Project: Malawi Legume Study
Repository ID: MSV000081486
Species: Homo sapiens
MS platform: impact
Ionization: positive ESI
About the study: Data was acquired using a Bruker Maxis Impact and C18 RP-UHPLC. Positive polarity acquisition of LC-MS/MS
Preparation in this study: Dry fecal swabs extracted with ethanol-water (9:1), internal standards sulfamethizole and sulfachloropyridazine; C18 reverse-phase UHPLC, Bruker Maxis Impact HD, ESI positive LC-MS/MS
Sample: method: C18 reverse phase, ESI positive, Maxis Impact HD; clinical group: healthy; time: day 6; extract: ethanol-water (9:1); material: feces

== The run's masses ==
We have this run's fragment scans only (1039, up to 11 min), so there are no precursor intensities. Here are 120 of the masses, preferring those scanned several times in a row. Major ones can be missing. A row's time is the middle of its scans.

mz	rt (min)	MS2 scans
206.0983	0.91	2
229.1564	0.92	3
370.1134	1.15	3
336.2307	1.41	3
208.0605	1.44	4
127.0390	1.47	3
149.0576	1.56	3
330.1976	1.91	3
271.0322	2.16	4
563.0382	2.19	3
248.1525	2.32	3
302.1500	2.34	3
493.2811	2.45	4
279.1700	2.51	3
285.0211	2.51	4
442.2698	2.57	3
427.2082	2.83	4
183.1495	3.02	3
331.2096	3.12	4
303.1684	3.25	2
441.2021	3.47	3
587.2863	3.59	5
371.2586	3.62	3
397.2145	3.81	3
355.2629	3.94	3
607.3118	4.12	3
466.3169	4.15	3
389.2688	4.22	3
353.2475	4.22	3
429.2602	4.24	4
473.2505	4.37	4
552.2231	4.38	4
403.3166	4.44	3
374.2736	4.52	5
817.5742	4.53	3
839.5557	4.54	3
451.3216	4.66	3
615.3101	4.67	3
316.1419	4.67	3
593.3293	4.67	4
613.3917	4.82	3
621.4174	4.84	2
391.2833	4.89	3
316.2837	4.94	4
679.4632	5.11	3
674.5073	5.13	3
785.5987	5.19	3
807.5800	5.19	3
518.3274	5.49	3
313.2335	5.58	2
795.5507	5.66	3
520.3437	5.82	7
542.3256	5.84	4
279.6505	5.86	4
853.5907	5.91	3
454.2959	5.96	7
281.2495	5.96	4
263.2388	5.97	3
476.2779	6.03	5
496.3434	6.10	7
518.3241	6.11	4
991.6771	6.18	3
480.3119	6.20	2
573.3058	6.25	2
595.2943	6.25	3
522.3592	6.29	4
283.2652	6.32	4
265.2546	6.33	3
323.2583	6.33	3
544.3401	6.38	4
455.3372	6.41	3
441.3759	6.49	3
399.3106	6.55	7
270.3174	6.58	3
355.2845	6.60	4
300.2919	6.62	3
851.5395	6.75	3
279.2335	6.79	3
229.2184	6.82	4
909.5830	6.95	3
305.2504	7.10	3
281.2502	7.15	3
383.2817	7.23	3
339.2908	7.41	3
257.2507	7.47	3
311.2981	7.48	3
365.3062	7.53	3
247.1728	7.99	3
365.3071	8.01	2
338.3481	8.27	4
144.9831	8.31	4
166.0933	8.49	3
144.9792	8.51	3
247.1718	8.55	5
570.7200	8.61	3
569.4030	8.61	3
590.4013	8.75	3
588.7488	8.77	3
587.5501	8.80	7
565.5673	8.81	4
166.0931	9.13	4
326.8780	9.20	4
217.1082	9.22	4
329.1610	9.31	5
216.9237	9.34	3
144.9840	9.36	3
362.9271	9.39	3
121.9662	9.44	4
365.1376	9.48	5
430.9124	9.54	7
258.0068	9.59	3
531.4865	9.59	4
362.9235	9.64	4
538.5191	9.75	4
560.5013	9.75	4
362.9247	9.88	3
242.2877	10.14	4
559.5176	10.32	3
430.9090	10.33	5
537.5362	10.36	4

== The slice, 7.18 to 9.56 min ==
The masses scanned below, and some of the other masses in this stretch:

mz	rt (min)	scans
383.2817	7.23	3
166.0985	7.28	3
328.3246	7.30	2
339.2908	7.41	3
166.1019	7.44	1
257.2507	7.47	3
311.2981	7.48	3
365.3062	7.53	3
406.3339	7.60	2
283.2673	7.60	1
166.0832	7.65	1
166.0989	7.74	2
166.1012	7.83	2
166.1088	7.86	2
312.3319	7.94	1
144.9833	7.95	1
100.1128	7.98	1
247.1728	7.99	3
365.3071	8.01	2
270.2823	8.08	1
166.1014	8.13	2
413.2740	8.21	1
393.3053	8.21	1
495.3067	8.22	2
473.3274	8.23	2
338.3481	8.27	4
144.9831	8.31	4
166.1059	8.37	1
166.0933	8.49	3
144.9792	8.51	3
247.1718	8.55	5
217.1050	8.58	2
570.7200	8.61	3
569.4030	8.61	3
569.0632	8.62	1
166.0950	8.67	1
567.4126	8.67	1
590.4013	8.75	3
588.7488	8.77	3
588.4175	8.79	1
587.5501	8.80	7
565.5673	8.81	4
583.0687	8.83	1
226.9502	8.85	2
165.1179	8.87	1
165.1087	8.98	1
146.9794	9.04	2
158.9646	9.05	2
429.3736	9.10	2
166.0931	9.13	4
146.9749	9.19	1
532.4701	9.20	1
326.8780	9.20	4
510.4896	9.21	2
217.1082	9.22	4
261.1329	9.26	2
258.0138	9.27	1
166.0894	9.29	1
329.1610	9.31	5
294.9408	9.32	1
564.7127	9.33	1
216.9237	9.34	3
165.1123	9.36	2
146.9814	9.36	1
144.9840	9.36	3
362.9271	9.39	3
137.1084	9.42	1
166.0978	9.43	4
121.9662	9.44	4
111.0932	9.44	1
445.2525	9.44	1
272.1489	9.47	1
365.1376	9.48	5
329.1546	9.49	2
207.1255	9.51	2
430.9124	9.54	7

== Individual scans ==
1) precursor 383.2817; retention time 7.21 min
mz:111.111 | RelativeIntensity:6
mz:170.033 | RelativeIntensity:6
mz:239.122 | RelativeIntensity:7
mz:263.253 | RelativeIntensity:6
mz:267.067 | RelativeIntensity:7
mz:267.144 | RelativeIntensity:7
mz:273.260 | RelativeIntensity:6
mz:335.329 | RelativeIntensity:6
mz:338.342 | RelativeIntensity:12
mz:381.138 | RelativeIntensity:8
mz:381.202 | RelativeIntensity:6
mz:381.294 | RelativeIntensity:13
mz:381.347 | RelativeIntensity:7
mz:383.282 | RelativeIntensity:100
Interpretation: Best ion formula, uncertain: C22H39O5+. A better scan would help confirm this.

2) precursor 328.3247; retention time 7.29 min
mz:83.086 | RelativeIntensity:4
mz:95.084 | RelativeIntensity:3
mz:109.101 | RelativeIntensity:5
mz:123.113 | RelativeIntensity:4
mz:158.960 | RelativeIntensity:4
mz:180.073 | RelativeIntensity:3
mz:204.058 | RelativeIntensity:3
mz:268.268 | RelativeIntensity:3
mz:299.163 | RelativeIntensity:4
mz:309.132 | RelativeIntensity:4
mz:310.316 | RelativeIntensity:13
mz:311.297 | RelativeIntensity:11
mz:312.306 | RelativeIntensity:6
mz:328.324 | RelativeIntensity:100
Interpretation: Neutral losses: NH3 to 311.297, H2O to 310.316. Fragments with one fitting formula: 109.101 C8H13+, 83.086 C6H11+. No confident formula. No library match.

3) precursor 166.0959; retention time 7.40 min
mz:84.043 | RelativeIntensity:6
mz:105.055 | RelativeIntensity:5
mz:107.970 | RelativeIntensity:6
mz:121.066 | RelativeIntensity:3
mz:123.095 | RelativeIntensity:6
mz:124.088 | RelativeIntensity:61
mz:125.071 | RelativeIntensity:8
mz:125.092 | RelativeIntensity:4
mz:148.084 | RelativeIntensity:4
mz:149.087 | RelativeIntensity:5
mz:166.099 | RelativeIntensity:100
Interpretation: Fragments with one fitting formula: 105.055 C4H9O3+. No confident formula. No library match.

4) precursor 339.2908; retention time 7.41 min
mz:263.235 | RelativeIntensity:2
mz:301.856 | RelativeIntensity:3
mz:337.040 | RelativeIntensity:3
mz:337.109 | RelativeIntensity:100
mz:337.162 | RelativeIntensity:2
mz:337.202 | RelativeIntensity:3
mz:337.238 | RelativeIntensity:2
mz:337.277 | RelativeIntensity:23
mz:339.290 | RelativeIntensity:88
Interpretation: Best ion formula, uncertain: C21H39O3+. A better scan would help confirm this.

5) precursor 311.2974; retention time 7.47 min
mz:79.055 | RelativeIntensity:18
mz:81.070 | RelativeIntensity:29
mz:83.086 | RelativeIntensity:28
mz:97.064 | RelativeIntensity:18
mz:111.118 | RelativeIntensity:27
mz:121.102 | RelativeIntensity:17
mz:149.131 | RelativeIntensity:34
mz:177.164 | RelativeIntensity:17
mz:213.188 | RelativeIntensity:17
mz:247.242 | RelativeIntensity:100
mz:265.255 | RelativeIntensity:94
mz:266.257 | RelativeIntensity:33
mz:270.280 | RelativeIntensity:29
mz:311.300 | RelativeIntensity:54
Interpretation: Neutral losses: C2H6O to 265.255. Fragments with one fitting formula: 111.118 C8H15+, 83.086 C6H11+, 81.070 C6H9+, 79.055 C6H7+. No confident formula. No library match.

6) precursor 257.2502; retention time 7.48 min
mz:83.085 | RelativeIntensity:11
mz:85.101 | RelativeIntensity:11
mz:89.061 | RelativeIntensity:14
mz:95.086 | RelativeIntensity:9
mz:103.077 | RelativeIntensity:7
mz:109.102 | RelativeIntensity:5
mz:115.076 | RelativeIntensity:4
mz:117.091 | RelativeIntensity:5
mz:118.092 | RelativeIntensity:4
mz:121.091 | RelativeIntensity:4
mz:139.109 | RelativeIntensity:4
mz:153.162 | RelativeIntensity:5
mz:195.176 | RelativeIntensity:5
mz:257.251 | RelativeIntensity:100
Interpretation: Fragments with one fitting formula: 115.076 C6H11O2+, 89.061 C4H9O2+. No confident formula. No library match.

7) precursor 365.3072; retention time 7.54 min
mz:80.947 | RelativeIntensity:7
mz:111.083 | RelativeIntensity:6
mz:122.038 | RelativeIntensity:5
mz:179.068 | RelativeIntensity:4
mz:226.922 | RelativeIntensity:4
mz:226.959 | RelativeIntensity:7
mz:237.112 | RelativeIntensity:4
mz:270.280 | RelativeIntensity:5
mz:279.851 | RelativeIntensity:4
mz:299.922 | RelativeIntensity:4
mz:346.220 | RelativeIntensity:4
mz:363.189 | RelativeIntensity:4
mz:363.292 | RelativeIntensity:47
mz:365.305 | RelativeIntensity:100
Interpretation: Best ion formula, uncertain: C23H41O3+. A better scan would help confirm this.

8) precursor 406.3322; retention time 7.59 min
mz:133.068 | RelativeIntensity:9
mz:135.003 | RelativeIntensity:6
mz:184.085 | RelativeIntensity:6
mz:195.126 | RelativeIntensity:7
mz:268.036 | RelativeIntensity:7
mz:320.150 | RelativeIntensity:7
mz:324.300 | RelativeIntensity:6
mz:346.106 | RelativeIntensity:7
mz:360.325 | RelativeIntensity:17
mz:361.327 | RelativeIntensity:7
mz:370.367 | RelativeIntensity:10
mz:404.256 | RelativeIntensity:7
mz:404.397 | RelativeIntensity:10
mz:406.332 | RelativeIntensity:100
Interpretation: Best ion formula, uncertain: C25H44NO3+.

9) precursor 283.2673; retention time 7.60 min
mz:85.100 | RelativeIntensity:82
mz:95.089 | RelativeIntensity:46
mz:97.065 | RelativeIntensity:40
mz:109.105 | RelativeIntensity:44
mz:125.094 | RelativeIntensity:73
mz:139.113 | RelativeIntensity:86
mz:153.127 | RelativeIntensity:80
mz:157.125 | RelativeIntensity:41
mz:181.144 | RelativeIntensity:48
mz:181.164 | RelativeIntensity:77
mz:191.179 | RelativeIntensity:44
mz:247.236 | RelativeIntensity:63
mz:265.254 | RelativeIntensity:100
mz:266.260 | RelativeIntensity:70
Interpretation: No confident formula. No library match.

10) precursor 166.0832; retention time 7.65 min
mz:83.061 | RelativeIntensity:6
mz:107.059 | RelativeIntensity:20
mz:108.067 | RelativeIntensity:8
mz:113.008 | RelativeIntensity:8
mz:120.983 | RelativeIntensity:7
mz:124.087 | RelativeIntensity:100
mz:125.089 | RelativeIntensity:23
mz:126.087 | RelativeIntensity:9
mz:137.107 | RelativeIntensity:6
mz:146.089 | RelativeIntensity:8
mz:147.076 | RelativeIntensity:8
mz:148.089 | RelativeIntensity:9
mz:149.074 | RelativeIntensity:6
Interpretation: No confident formula. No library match.

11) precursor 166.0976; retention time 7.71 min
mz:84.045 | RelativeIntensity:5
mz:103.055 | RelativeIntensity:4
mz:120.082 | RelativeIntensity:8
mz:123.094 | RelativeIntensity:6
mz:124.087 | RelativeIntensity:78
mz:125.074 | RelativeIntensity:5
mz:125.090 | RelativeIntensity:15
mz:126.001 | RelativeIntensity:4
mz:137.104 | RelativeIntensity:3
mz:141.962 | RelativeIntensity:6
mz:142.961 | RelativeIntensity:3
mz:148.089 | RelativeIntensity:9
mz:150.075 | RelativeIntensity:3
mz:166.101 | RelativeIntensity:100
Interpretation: Neutral losses: C2H2O to 124.087. Candidate ion formulas, none certain: C8H12N3O+ 0.56. The first would be C8H11N3O as [M+H]+. Assuming C8H12N3O+: assigned ions: 124.087 C6H10N3+, 84.045 C4H6NO+. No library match.

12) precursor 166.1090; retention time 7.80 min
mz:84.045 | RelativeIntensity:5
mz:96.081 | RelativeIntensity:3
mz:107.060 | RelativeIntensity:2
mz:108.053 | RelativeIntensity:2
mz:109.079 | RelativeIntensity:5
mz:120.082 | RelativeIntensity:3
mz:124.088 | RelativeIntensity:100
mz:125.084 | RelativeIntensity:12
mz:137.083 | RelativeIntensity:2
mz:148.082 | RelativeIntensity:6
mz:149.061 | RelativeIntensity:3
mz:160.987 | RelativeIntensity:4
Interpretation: Best ion formula, uncertain: C7H12N5+. Another ion of the same compound would help confirm this.

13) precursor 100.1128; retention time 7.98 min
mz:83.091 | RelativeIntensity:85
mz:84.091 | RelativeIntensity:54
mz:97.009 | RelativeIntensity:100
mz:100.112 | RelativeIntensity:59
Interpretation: The ion is C6H14N+. Much of the strong signal is not assigned to this ion.

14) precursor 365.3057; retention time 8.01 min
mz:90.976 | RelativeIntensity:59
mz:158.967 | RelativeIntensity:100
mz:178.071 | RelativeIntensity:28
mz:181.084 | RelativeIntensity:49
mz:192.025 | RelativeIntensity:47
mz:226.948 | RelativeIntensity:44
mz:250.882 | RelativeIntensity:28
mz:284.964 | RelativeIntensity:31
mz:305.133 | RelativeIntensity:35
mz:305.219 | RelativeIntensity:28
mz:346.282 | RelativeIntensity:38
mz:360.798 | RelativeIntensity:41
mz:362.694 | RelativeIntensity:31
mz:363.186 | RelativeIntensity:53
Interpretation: Best ion formula, uncertain: C21H42NaO3+. Another ion of the same compound would help confirm this.

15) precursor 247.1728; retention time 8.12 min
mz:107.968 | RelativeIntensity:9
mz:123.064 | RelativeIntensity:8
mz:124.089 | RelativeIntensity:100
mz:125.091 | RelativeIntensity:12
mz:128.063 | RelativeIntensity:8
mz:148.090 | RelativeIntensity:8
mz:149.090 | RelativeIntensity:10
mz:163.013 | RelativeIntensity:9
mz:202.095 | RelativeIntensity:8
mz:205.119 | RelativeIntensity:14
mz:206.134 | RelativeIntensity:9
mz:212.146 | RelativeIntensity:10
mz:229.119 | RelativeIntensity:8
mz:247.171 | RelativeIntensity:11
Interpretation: Possibly a dimer of the ion at 124.089. Candidate ion formulas, none certain: C13H27O2S+ 0.19. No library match.

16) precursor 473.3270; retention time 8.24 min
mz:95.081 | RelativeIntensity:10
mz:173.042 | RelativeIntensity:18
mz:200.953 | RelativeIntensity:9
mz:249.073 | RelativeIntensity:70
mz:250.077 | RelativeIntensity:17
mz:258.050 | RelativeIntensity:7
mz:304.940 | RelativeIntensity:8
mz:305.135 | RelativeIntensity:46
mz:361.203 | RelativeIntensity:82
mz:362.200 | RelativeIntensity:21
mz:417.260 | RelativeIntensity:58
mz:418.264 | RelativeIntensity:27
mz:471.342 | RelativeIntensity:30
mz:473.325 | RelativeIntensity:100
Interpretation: [M+H]+ of C29H44O5; a weak lead is CC(C=O)=CC=COC(=O)CC(C)C1CCC2C3C(O)CC4CC(O)CCC4(C)C3CCC12C or something close to it.

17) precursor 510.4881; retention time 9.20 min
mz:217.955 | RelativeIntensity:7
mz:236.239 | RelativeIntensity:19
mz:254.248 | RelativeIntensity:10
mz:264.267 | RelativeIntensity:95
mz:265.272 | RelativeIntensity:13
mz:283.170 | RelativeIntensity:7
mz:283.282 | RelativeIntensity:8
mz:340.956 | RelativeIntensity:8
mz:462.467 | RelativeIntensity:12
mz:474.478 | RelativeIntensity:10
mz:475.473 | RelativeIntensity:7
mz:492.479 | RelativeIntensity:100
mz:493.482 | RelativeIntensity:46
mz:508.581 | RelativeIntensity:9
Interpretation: A weak lead: Cer 32:1;O2, C32H63NO3, [M+H]+.
Annotated peaks:
  236.239: C16H30N+
  254.248: C16H32NO+
  264.267: C18H34N+
  462.467: C31H60NO+ (loss of CH4O2)
  492.479: C32H62NO2+ (loss of H2O)

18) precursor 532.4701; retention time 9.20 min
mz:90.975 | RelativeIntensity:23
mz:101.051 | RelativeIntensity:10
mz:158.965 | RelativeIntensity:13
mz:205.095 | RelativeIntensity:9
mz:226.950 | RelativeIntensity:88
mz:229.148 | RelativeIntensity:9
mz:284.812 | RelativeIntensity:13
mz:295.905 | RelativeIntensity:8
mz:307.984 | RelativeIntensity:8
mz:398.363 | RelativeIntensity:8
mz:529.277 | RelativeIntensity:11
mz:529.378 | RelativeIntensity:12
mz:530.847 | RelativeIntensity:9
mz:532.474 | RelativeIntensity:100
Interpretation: Appears at about the same time as scan 17, and together they fit one molecule, C32H63NO3, as [M+H]+ there and [M+Na]+ here. That would make the ion C32H63NNaO3+.

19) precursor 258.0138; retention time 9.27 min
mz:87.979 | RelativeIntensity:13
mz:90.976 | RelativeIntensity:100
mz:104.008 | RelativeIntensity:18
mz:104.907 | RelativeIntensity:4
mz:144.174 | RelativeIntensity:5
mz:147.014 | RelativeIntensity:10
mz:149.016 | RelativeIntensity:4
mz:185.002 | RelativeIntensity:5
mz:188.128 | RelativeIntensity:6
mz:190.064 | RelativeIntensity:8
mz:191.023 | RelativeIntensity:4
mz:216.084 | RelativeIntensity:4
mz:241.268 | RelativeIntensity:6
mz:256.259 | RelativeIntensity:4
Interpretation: Likely inorganic or metal-containing ion.

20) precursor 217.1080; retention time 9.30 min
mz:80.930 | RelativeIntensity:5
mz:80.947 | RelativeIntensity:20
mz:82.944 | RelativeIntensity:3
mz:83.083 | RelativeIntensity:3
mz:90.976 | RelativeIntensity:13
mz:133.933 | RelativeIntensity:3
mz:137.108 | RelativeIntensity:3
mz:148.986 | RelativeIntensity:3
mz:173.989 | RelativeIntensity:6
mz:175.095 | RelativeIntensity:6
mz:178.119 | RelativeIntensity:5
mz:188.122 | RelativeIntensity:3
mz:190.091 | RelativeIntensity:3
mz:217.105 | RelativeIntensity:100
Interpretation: Likely inorganic or metal-containing ion. A better scan would help confirm this.

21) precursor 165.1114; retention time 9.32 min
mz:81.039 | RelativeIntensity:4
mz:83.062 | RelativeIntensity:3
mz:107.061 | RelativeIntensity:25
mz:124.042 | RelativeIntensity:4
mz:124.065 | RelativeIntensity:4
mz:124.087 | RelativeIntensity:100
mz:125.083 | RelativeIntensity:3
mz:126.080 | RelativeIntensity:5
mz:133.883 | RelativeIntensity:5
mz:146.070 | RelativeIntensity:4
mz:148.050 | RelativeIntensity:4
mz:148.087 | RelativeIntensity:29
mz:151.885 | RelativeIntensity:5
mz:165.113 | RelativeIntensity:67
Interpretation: Candidate ion formulas, none certain: C6H14N4Na+ 0.08. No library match.

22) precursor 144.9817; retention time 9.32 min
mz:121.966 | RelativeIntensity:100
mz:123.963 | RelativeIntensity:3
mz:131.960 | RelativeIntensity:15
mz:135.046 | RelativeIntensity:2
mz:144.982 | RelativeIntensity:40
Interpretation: Likely inorganic or metal-containing ion.

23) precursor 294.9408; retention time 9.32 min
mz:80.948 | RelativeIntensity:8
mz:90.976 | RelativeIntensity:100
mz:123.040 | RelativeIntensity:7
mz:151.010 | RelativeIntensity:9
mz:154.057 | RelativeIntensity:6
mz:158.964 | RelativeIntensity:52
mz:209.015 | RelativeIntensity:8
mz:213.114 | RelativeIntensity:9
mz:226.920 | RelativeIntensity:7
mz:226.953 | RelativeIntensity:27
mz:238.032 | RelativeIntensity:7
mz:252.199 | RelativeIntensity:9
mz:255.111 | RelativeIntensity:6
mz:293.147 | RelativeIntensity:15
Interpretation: Likely salt cluster ion.

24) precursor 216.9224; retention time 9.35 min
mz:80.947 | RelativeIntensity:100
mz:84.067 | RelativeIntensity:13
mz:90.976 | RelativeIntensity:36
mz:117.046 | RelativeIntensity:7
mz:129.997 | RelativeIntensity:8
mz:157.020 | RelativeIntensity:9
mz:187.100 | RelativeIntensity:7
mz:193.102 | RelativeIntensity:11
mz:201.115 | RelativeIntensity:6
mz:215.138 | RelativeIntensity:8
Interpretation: Likely salt cluster ion: C2H2O4ClNa4+. A better scan would help confirm this.

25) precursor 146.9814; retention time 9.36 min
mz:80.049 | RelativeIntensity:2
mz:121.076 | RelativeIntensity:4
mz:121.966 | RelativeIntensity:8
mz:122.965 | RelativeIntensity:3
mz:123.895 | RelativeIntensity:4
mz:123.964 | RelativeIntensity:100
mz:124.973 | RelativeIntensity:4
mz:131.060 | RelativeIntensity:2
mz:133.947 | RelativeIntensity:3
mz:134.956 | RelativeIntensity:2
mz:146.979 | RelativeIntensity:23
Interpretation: Likely inorganic or metal-containing ion.

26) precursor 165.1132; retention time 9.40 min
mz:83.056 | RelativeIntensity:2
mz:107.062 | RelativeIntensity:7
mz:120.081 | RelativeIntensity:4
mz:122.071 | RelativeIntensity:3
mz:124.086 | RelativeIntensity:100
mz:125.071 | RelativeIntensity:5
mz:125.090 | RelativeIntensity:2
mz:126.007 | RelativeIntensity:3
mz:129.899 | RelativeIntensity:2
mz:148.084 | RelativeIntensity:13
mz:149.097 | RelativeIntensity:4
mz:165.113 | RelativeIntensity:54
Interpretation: Best ion formula, uncertain: C8H13N4+. A better scan would help confirm this.
Annotated peaks:
  124.086: C6H10N3+ (loss of C2H3N)
  165.113: precursor

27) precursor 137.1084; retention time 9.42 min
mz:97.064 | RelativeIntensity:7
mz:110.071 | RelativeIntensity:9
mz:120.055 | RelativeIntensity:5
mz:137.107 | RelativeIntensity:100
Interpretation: Best ion formula, uncertain: C8H13N2+. A better scan would help confirm this.

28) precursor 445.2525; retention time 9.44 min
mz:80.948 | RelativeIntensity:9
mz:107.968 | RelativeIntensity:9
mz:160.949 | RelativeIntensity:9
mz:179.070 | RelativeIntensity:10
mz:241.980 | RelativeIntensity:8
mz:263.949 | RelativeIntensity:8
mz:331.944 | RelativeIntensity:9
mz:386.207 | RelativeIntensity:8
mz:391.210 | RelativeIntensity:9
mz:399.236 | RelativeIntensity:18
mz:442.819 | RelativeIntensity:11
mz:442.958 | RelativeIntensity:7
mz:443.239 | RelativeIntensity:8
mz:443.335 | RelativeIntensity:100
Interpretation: No confident formula. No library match.

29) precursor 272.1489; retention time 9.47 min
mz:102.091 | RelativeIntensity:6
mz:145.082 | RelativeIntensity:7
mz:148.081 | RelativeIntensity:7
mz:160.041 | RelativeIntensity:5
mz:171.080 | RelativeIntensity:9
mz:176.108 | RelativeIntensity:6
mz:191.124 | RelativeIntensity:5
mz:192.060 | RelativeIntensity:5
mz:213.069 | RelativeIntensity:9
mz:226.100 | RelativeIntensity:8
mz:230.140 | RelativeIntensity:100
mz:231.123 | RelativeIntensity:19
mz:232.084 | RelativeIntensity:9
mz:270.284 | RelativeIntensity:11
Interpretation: Candidate ion formulas, none certain: C13H22NO5+ 0.55. Assuming C13H22NO5+: peaks explained: 231.123 C11H19O5+, 230.140 C11H20NO4+, 176.108 C11H14NO+, 171.080 C12H11O+, 102.091 C5H12NO+. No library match.

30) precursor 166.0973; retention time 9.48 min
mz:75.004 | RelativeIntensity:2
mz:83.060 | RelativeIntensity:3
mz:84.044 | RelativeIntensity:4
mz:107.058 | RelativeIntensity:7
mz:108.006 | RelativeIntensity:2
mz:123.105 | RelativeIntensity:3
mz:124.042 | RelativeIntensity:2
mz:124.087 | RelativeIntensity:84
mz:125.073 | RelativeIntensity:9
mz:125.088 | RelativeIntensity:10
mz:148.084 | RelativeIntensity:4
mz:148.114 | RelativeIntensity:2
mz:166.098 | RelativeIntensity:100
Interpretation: C8H12N3O+; most likely C8H11N3O as [M+H]+. No structure assigned. A better scan would help confirm this.
Annotated peaks:
  84.044: C4H6NO+ (loss of C4H6N2)
  124.087: C6H10N3+ (loss of C2H2O)
  166.098: precursor

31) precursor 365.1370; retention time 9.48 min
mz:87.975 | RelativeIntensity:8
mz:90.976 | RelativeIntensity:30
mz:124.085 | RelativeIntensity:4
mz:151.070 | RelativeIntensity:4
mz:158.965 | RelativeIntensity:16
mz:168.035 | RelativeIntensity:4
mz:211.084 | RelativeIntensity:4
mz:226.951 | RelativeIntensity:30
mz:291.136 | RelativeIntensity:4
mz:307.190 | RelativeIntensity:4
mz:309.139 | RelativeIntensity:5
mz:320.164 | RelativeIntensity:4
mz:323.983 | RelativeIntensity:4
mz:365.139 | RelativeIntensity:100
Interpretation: Best ion formula, uncertain: C20H22NaO5+. A better scan would help confirm this.

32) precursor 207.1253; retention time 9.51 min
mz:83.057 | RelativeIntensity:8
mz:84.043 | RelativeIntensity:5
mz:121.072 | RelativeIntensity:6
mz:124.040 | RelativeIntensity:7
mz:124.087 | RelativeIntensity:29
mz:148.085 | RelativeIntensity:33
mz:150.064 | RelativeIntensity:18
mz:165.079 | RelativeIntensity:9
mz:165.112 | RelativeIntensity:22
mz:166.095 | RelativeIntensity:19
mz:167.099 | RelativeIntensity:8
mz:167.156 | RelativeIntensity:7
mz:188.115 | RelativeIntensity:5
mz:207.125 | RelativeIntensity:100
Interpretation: Best ion formula, uncertain: C10H15N4O+. A better scan would help confirm this.

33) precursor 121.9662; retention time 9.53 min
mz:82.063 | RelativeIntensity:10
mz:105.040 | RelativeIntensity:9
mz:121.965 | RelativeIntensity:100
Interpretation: Likely inorganic or metal-containing ion. A better scan would help confirm this.

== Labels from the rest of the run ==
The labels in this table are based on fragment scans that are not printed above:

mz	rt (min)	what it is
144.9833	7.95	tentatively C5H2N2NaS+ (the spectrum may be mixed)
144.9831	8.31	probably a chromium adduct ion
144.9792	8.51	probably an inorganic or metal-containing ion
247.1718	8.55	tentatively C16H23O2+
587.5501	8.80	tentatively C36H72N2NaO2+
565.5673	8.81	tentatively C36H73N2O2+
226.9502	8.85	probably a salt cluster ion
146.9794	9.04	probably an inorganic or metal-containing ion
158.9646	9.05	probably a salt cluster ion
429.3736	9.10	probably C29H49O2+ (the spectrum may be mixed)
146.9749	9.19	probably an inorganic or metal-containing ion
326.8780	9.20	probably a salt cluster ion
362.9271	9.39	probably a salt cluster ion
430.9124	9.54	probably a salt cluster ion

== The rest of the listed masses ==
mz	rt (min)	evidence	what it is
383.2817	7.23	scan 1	tentatively C22H39O5+
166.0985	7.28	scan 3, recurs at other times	no label (perhaps background, or a peak's tail)
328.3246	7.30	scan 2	no label
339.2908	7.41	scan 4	tentatively C21H39O3+
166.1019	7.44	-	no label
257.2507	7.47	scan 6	no label
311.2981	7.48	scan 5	no label
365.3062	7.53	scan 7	tentatively C23H41O3+
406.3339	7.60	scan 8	tentatively C25H44NO3+
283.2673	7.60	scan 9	no label
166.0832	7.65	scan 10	no label
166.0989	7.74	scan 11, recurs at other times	no label (perhaps background, or a peak's tail)
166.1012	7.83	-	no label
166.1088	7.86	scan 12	tentatively C7H12N5+
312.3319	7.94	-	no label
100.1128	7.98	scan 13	probably C6H14N+ (the spectrum may be mixed)
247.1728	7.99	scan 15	no label
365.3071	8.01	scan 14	tentatively C21H42NaO3+
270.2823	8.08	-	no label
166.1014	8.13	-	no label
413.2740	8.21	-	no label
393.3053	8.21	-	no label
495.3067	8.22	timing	probably [M+Na]+ of the molecule that gives 473.3274 (C29H44O5)
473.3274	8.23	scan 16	tentatively CC(C=O)=CC=COC(=O)CC(C)C1CCC2C3C(O)CC4CC(O)CCC4(C)C3CCC12C or an isomer, C29H44O5 [M+H]+
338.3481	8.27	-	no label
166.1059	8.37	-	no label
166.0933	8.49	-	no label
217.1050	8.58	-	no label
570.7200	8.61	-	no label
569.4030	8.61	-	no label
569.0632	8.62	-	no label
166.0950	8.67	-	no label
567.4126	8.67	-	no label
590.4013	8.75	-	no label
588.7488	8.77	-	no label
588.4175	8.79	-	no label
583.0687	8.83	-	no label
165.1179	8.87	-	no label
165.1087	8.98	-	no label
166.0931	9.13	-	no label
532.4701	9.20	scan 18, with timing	probably [M+Na]+ of the molecule that gives 510.4896 (tentatively Cer 32:1;O2)
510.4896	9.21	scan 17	tentatively Cer 32:1;O2, C32H63NO3 [M+H]+
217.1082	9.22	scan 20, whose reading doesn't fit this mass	no label
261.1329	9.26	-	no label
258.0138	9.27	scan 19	probably an inorganic or metal-containing ion
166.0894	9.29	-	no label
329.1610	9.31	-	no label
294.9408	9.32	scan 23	probably a salt cluster ion
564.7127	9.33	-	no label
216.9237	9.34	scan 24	probably a salt cluster ion
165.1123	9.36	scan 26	tentatively C8H13N4+
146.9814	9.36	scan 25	probably an inorganic or metal-containing ion
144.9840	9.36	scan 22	probably an inorganic or metal-containing ion
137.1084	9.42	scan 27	tentatively C8H13N2+
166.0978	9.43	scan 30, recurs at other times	probably C8H11N3O [M+H]+ (perhaps background, or a peak's tail)
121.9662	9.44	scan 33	probably an inorganic or metal-containing ion
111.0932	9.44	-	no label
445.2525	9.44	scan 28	no label
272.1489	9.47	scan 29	no label
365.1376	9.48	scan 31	tentatively C20H22NaO5+
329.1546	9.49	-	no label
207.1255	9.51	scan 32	tentatively C10H15N4O+

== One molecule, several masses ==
- At 8.23 min, 2 masses probably come from one molecule, tentatively CC(C=O)=CC=COC(=O)CC(C)C1CCC2C3C(O)CC4CC(O)CCC4(C)C3CCC12C or an isomer (C29H44O5): 473.3274 [M+H]+ and 495.3067 [M+Na]+.
- At 9.21 min, 2 masses probably come from one molecule, tentatively Cer 32:1;O2 (C32H63NO3): 510.4896 [M+H]+ and 532.4701 [M+Na]+.